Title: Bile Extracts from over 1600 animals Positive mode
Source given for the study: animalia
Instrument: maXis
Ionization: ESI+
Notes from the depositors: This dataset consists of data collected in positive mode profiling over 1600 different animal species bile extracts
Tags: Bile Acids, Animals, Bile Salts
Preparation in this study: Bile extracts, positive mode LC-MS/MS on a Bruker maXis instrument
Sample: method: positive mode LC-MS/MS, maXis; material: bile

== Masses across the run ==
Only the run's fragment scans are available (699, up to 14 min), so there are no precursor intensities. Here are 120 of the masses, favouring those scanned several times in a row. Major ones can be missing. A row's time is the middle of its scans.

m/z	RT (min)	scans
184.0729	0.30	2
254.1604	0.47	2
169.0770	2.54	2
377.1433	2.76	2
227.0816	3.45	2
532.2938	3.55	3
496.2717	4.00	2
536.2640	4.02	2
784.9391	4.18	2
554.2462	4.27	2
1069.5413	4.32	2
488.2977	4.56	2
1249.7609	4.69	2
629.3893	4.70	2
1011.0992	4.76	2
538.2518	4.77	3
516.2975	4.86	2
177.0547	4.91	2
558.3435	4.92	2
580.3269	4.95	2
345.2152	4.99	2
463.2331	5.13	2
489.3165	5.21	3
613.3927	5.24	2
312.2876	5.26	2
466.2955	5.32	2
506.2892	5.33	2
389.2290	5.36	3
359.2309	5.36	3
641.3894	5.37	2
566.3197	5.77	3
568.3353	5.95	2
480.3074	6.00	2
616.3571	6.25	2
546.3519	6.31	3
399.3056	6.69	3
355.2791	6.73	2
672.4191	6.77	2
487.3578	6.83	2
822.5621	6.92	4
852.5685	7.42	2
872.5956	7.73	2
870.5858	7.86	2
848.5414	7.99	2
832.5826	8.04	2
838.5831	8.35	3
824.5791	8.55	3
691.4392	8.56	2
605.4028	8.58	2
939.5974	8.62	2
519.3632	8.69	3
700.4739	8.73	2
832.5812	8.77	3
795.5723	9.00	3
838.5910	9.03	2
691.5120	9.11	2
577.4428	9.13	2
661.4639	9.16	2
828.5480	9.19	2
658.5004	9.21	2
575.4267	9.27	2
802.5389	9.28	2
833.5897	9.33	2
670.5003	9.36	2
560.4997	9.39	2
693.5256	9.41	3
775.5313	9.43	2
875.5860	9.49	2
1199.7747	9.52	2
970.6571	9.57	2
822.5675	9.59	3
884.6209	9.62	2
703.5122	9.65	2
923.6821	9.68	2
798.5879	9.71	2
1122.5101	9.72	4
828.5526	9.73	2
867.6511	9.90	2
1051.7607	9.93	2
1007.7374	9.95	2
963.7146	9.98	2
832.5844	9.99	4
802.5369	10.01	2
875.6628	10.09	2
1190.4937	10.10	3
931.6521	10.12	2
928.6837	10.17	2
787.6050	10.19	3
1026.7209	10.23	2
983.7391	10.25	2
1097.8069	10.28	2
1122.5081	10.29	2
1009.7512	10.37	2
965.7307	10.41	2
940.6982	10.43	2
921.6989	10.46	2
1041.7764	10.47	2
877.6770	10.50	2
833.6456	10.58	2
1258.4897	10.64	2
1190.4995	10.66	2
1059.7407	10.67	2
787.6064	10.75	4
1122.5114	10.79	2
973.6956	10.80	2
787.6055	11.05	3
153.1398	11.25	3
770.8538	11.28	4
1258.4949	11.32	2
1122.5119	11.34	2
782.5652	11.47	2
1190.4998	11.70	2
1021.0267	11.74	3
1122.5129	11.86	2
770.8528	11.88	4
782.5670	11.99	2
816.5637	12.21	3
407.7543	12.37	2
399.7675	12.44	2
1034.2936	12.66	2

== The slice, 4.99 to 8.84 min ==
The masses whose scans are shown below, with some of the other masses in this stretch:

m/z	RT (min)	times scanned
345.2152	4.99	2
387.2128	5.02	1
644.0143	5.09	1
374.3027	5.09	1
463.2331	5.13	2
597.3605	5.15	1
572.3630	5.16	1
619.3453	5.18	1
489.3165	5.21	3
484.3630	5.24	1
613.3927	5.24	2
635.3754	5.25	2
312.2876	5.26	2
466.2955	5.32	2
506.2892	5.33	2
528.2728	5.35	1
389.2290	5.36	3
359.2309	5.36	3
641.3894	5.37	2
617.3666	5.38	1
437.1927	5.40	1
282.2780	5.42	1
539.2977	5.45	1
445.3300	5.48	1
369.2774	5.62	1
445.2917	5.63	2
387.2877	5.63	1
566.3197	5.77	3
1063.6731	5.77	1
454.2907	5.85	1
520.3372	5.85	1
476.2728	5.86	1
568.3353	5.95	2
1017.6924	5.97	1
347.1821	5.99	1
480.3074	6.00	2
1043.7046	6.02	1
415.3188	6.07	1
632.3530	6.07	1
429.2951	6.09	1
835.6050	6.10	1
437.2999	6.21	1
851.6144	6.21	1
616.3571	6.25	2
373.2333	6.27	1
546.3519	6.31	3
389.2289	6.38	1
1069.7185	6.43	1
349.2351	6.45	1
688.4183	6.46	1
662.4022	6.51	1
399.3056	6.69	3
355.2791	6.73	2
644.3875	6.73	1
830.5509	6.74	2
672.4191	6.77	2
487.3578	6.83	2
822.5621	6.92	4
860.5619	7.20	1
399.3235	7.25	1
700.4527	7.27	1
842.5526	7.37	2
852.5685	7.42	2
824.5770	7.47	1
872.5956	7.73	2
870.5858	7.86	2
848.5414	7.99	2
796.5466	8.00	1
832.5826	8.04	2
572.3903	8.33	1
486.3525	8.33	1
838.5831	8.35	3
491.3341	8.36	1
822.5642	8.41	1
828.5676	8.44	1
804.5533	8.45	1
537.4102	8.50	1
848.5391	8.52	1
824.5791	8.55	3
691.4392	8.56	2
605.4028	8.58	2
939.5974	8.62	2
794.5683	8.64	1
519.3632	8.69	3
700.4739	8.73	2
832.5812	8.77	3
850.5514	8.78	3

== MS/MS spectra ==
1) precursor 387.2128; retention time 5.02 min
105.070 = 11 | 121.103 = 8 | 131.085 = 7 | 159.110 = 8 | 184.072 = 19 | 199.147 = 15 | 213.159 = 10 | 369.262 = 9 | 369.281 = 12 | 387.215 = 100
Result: Small ions: 131.085 C10H11+, 121.103 C9H13+, 105.070 C8H9+.

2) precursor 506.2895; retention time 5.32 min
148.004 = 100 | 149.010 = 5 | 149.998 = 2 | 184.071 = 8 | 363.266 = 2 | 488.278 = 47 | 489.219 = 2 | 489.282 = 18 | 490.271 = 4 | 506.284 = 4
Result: [M+Na]+, C26H45NO5S, CC(CCC(=O)NCCS(=O)(=O)O)C1CCC2C3CCC4CC(O)CCC4(C)C3CCC12C, Taurolithocholic acid [level 2] Alternative with the same formula: CC(CCC(=O)NCCS(=O)(=O)O)C1CCC2C3CCC4CCCCC4(C)C3CC(O)C12C. Class: Steroids and steroid derivatives.

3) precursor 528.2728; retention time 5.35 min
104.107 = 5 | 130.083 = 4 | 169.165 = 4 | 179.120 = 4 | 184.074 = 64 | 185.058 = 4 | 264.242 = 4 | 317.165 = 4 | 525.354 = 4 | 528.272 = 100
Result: Elutes with scan 2, and together they fit one molecule, C26H45NO5S, as [M+Na]+ there and [M+2Na-H]+ here. Going by this scan only: Small ions: 104.107 C5H14NO+.

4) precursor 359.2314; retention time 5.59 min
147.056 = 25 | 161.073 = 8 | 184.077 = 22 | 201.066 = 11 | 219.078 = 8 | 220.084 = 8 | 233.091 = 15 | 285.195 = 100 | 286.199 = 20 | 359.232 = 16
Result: Ion C21H31N2O3+, likely [M+H]+ of C21H30N2O3; structure open. Estimated probability 0.76.

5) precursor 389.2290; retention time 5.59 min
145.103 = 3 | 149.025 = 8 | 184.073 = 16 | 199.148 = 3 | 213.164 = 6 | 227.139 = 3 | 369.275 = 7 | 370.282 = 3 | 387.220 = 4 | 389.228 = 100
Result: Not annotated.

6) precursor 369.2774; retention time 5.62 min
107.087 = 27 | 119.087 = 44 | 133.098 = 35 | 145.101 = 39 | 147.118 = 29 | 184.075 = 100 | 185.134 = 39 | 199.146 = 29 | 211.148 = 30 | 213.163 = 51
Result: Small ions: 145.101 C11H13+, 107.087 C8H11+.

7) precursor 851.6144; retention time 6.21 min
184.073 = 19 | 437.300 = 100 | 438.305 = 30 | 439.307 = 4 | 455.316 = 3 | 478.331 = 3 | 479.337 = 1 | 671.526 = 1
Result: Best ion formula, uncertain: C54H84NaO6+. Estimated probability 0.83.

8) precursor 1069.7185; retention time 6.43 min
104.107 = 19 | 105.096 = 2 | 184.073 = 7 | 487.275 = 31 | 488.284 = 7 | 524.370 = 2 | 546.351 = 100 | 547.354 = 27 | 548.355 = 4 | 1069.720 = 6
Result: Composition C52H108N2NaO14P2+; not identified further. Some main peaks are unassigned, so the spectrum may be mixed.

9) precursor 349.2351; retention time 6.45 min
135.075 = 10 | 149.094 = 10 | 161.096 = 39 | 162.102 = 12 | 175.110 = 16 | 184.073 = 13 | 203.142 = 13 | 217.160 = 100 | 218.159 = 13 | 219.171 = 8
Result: Ion C21H33O4+, likely [M+H]+ of C21H32O4; structure open. Estimated probability 0.78.

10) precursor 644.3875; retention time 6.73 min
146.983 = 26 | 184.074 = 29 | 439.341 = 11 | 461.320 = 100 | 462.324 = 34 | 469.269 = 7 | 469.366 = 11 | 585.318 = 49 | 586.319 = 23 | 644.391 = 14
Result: Assigned ions: 585.318 C28H51NaO9P+, 469.269 C23H43NaO6P+. Likely the lipid PC 23:1;O (C31H60NO9P, [M+Na]+). Estimated probability 0.90.

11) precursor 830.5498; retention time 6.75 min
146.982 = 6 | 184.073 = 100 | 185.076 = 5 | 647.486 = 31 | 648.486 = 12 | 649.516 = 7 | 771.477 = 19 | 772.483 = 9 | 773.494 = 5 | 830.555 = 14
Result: Best ion formula, uncertain: C42H82NNaO11P+. Estimated probability 0.81.

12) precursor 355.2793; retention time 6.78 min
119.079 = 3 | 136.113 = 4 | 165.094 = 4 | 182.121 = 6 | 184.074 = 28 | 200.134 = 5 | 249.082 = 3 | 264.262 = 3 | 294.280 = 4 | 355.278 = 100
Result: Small ions: 136.113 C9H14N+.

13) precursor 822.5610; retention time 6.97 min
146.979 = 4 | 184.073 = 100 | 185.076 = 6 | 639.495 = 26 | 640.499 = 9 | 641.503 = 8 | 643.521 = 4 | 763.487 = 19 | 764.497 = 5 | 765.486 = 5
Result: Tentatively the lipid PC 38:6;O (C46H80NO9P, [M+H]+). Estimated probability 0.52.

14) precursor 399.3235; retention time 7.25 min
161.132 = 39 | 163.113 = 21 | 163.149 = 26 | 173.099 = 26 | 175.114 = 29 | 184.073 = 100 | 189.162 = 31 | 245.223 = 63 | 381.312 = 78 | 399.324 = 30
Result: Neutral losses: H2O to 381.312. Small ions: 163.149 C12H19+, 163.113 C11H15O+.

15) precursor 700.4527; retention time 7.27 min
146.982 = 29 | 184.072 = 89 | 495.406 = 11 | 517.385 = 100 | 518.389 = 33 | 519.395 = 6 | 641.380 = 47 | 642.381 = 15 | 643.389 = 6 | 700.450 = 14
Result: Fragment formulas: 643.389 C32H61NaO9P+, 641.380 C32H59NaO9P+. Ion C35H68NNaO9P+, likely [M+Na]+ of C35H68NO9P; structure open. Estimated probability 0.98. Class: Glycerophospholipids.

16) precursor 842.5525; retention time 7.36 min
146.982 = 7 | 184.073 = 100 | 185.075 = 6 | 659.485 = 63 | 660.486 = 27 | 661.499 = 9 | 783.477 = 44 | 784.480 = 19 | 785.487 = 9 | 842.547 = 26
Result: Assigned ions: 785.487 C40H75NaO11P+, 783.477 C40H73NaO11P+. Best ion formula, uncertain: C43H82NNaO11P+. Estimated probability 0.61. Class: Glycerophospholipids.

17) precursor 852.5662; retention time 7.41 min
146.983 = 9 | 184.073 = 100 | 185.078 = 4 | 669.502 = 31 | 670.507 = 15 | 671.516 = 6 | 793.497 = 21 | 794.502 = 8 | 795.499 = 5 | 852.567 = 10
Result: Best ion formula, uncertain: C45H84NNaO10P+. Estimated probability 0.53.

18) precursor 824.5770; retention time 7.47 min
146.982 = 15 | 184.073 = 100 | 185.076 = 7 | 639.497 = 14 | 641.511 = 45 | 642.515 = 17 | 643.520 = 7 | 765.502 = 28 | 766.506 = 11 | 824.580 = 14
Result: Best ion formula, uncertain: C44H84NNaO9P+. Estimated probability 0.54.

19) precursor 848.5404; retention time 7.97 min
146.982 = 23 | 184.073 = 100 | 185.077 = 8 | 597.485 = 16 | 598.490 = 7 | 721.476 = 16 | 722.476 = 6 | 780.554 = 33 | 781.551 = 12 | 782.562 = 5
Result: Best ion formula, uncertain: C45H80NNaO10P+. This ion alone may not settle the call. Estimated probability 0.86.

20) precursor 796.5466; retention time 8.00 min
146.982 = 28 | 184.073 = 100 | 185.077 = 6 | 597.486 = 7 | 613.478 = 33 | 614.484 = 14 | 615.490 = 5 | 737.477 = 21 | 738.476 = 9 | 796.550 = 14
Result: Best ion formula, uncertain: C42H80NNaO9P+. Estimated probability 0.64.

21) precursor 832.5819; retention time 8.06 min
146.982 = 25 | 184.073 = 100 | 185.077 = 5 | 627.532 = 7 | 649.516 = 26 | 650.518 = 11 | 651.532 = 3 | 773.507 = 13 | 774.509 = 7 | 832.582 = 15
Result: Best ion formula, uncertain: C46H84NNaO8P+. Estimated probability 0.61. Class: Glycerophospholipids.

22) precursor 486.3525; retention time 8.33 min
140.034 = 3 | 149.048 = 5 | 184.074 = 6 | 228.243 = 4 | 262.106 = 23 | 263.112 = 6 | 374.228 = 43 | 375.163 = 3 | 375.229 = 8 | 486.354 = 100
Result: Formula candidates: C25H48N3O6+ 0.08. Small ions: 140.034 C6H6NO3+.

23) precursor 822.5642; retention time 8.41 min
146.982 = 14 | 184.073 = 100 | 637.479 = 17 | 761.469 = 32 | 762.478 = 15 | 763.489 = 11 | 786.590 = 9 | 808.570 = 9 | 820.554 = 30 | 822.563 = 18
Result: Tentatively the lipid PC 38:6;O (C46H80NO9P, [M+H]+). Estimated probability 0.51.

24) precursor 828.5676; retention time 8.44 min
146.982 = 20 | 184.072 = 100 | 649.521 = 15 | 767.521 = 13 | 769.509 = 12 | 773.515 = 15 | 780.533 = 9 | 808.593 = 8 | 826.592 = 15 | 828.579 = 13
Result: Best ion formula, uncertain: C43H84NNaO10P+. This ion alone may not settle the call. Estimated probability 0.81.

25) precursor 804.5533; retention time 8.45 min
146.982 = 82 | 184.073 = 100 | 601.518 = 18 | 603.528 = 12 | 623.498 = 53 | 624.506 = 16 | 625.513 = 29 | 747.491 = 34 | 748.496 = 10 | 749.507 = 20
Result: Likely the lipid PC 38:7 (C46H78NO8P, [M+H]+). A better scan would help confirm this. Estimated probability 0.78.

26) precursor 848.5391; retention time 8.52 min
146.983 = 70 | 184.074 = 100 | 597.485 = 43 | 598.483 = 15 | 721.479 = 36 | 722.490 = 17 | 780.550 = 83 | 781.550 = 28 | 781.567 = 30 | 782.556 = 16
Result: Best ion formula, uncertain: C45H80NNaO10P+. This ion alone may not settle the call. Estimated probability 0.87.

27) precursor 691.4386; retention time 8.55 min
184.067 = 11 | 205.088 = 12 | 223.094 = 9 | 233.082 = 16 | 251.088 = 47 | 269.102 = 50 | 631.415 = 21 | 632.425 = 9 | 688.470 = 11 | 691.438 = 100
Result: Best ion formula, uncertain: C37H64NaO10+. Estimated probability 0.59.

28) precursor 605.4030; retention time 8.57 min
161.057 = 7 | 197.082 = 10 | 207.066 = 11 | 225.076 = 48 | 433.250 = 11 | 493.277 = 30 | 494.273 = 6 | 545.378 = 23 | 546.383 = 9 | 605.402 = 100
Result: Assigned ions: 493.277 C25H42NaO8+, 225.076 C11H13O5+, 207.066 C11H11O4+, 197.082 C10H13O4+, 161.057 C8H10NaO2+. Best ion formula, uncertain: C33H58NaO8+. Estimated probability 0.67.

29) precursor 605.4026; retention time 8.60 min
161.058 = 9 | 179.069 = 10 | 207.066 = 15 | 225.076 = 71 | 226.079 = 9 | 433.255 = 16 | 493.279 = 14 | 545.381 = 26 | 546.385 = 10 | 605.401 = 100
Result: Best ion formula, uncertain: C33H58NaO8+. Estimated probability 0.67.

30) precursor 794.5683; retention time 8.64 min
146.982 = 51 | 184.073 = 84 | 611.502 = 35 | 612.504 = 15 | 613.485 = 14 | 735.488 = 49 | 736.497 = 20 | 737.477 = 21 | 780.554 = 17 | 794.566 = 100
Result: Best ion formula, uncertain: C45H81NO8P+.

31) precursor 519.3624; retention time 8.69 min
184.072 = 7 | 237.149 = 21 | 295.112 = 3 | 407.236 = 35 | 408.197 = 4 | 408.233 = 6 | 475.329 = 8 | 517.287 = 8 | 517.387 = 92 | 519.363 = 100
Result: Best ion formula, uncertain: C29H52NaO6+. A better scan would help confirm this.

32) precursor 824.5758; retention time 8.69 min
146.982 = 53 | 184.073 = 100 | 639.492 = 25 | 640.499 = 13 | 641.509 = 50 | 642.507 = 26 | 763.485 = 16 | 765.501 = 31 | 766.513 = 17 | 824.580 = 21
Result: Best ion formula, uncertain: C44H84NNaO9P+. Estimated probability 0.54.

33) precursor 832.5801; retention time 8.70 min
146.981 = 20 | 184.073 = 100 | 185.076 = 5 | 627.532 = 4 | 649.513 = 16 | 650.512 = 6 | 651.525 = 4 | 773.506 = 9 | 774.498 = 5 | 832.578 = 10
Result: Peaks explained: 774.498 C42H74NNaO8P+, 773.506 C43H75NaO8P+. Best ion formula, uncertain: C46H84NNaO8P+. Estimated probability 0.61. Class: Glycerophospholipids.

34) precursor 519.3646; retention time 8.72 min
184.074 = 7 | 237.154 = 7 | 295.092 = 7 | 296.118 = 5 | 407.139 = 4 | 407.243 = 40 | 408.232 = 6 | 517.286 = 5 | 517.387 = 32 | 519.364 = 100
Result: Best ion formula, uncertain: C29H52NaO6+. A better scan would help confirm this.

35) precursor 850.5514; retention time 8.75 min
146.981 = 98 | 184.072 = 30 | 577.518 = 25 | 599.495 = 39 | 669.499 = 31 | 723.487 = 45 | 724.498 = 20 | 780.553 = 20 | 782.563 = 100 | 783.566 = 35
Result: Best ion formula, uncertain: C45H82NNaO10P+. This ion alone may not settle the call. Estimated probability 0.71.

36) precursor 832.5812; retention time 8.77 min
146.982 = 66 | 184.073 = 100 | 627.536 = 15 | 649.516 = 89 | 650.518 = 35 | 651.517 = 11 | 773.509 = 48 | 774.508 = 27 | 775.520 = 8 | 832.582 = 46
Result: Best ion formula, uncertain: C46H84NNaO8P+. Estimated probability 0.61. Class: Glycerophospholipids.

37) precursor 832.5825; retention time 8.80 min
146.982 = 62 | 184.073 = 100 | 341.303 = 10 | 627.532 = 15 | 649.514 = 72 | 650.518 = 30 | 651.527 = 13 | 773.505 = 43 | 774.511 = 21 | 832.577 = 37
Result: Peaks explained: 773.505 C43H75NaO8P+, 341.303 C21H41O3+. Best ion formula, uncertain: C46H84NNaO8P+. Estimated probability 0.61. Class: Glycerophospholipids.

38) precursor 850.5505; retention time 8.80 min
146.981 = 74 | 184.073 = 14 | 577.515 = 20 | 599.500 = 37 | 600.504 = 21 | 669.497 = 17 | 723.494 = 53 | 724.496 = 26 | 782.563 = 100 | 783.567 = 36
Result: Best ion formula, uncertain: C45H82NNaO10P+. This ion alone may not settle the call. Estimated probability 0.67.

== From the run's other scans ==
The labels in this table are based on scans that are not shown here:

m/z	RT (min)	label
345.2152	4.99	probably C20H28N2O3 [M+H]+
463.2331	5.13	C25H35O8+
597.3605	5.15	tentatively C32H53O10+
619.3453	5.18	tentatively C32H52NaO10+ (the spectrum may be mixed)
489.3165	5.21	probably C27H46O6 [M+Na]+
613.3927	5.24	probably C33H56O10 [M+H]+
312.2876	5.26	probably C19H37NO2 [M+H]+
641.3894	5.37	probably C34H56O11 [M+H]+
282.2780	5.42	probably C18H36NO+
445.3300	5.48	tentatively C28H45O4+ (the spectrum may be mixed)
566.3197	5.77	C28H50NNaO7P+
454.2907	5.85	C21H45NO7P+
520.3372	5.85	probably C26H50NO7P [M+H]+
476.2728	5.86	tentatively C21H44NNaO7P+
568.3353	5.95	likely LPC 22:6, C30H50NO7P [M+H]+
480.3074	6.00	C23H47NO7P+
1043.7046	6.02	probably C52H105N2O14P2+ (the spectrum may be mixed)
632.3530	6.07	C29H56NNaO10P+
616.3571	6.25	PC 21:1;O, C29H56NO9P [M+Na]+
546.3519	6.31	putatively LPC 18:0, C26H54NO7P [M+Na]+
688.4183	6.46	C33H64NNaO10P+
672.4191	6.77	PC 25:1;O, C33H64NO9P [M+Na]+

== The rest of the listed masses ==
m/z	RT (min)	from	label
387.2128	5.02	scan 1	no label
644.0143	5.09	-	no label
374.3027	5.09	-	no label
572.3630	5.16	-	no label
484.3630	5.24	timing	probably [M+NH4]+ of the molecule that gives 489.3165 (C27H46O6)
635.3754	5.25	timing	probably [M+Na]+ of the molecule that gives 613.3927 (C33H56O10)
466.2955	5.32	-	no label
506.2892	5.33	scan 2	putatively Taurolithocholic acid or an isomer, C26H45NO5S [M+Na]+
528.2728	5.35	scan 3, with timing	probably [M+2Na-H]+ of the molecule that gives 506.2892 (putatively Taurolithocholic acid or an isomer)
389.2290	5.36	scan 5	no label
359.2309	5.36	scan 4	probably C21H30N2O3 [M+H]+
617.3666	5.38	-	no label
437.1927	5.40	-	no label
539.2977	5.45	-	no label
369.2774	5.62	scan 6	no label
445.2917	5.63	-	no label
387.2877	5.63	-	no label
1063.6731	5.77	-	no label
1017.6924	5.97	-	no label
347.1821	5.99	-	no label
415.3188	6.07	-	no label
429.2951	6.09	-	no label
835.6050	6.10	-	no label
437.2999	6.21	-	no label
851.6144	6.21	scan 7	tentatively C54H84NaO6+
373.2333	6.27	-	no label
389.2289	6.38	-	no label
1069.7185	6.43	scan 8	probably C52H108N2NaO14P2+ (the spectrum may be mixed)
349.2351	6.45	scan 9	probably C21H32O4 [M+H]+
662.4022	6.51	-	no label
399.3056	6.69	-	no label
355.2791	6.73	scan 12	no label
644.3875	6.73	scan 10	likely PC 23:1;O, C31H60NO9P [M+Na]+
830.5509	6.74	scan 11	tentatively C42H82NNaO11P+
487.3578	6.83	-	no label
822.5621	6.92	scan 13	tentatively PC 38:6;O, C46H80NO9P [M+H]+
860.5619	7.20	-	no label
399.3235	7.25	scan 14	no label
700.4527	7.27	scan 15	probably C35H68NO9P [M+Na]+
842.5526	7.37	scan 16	tentatively C43H82NNaO11P+
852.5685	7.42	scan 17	tentatively C45H84NNaO10P+
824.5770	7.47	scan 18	tentatively C44H84NNaO9P+
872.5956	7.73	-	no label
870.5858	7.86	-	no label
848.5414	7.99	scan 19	tentatively C45H80NNaO10P+
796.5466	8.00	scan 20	tentatively C42H80NNaO9P+
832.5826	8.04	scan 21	tentatively C46H84NNaO8P+
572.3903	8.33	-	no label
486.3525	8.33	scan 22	no label
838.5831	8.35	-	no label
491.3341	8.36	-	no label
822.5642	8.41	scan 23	tentatively PC 38:6;O, C46H80NO9P [M+H]+
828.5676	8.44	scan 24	tentatively C43H84NNaO10P+
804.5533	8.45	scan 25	likely PC 38:7, C46H78NO8P [M+H]+
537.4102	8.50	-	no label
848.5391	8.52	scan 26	tentatively C45H80NNaO10P+
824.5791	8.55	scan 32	tentatively C44H84NNaO9P+
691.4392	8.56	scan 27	tentatively C37H64NaO10+
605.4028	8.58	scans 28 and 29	tentatively C33H58NaO8+
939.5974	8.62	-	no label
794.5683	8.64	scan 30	tentatively C45H81NO8P+
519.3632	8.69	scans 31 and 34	tentatively C29H52NaO6+
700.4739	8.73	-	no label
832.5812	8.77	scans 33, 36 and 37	tentatively C46H84NNaO8P+
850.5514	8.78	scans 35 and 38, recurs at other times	tentatively C45H82NNaO10P+ (perhaps background, or a peak's tail)

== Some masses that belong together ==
- At 5.21 min, 2 masses probably come from one molecule, C27H46O6: 489.3165 [M+Na]+ and 484.3630 [M+NH4]+.
- At 5.24 min, 2 masses probably come from one molecule, C33H56O10: 613.3927 [M+H]+ and 635.3754 [M+Na]+.
- At 5.33 min, 2 masses probably come from one molecule, putatively Taurolithocholic acid or an isomer (C26H45NO5S): 506.2892 [M+Na]+ and 528.2728 [M+2Na-H]+.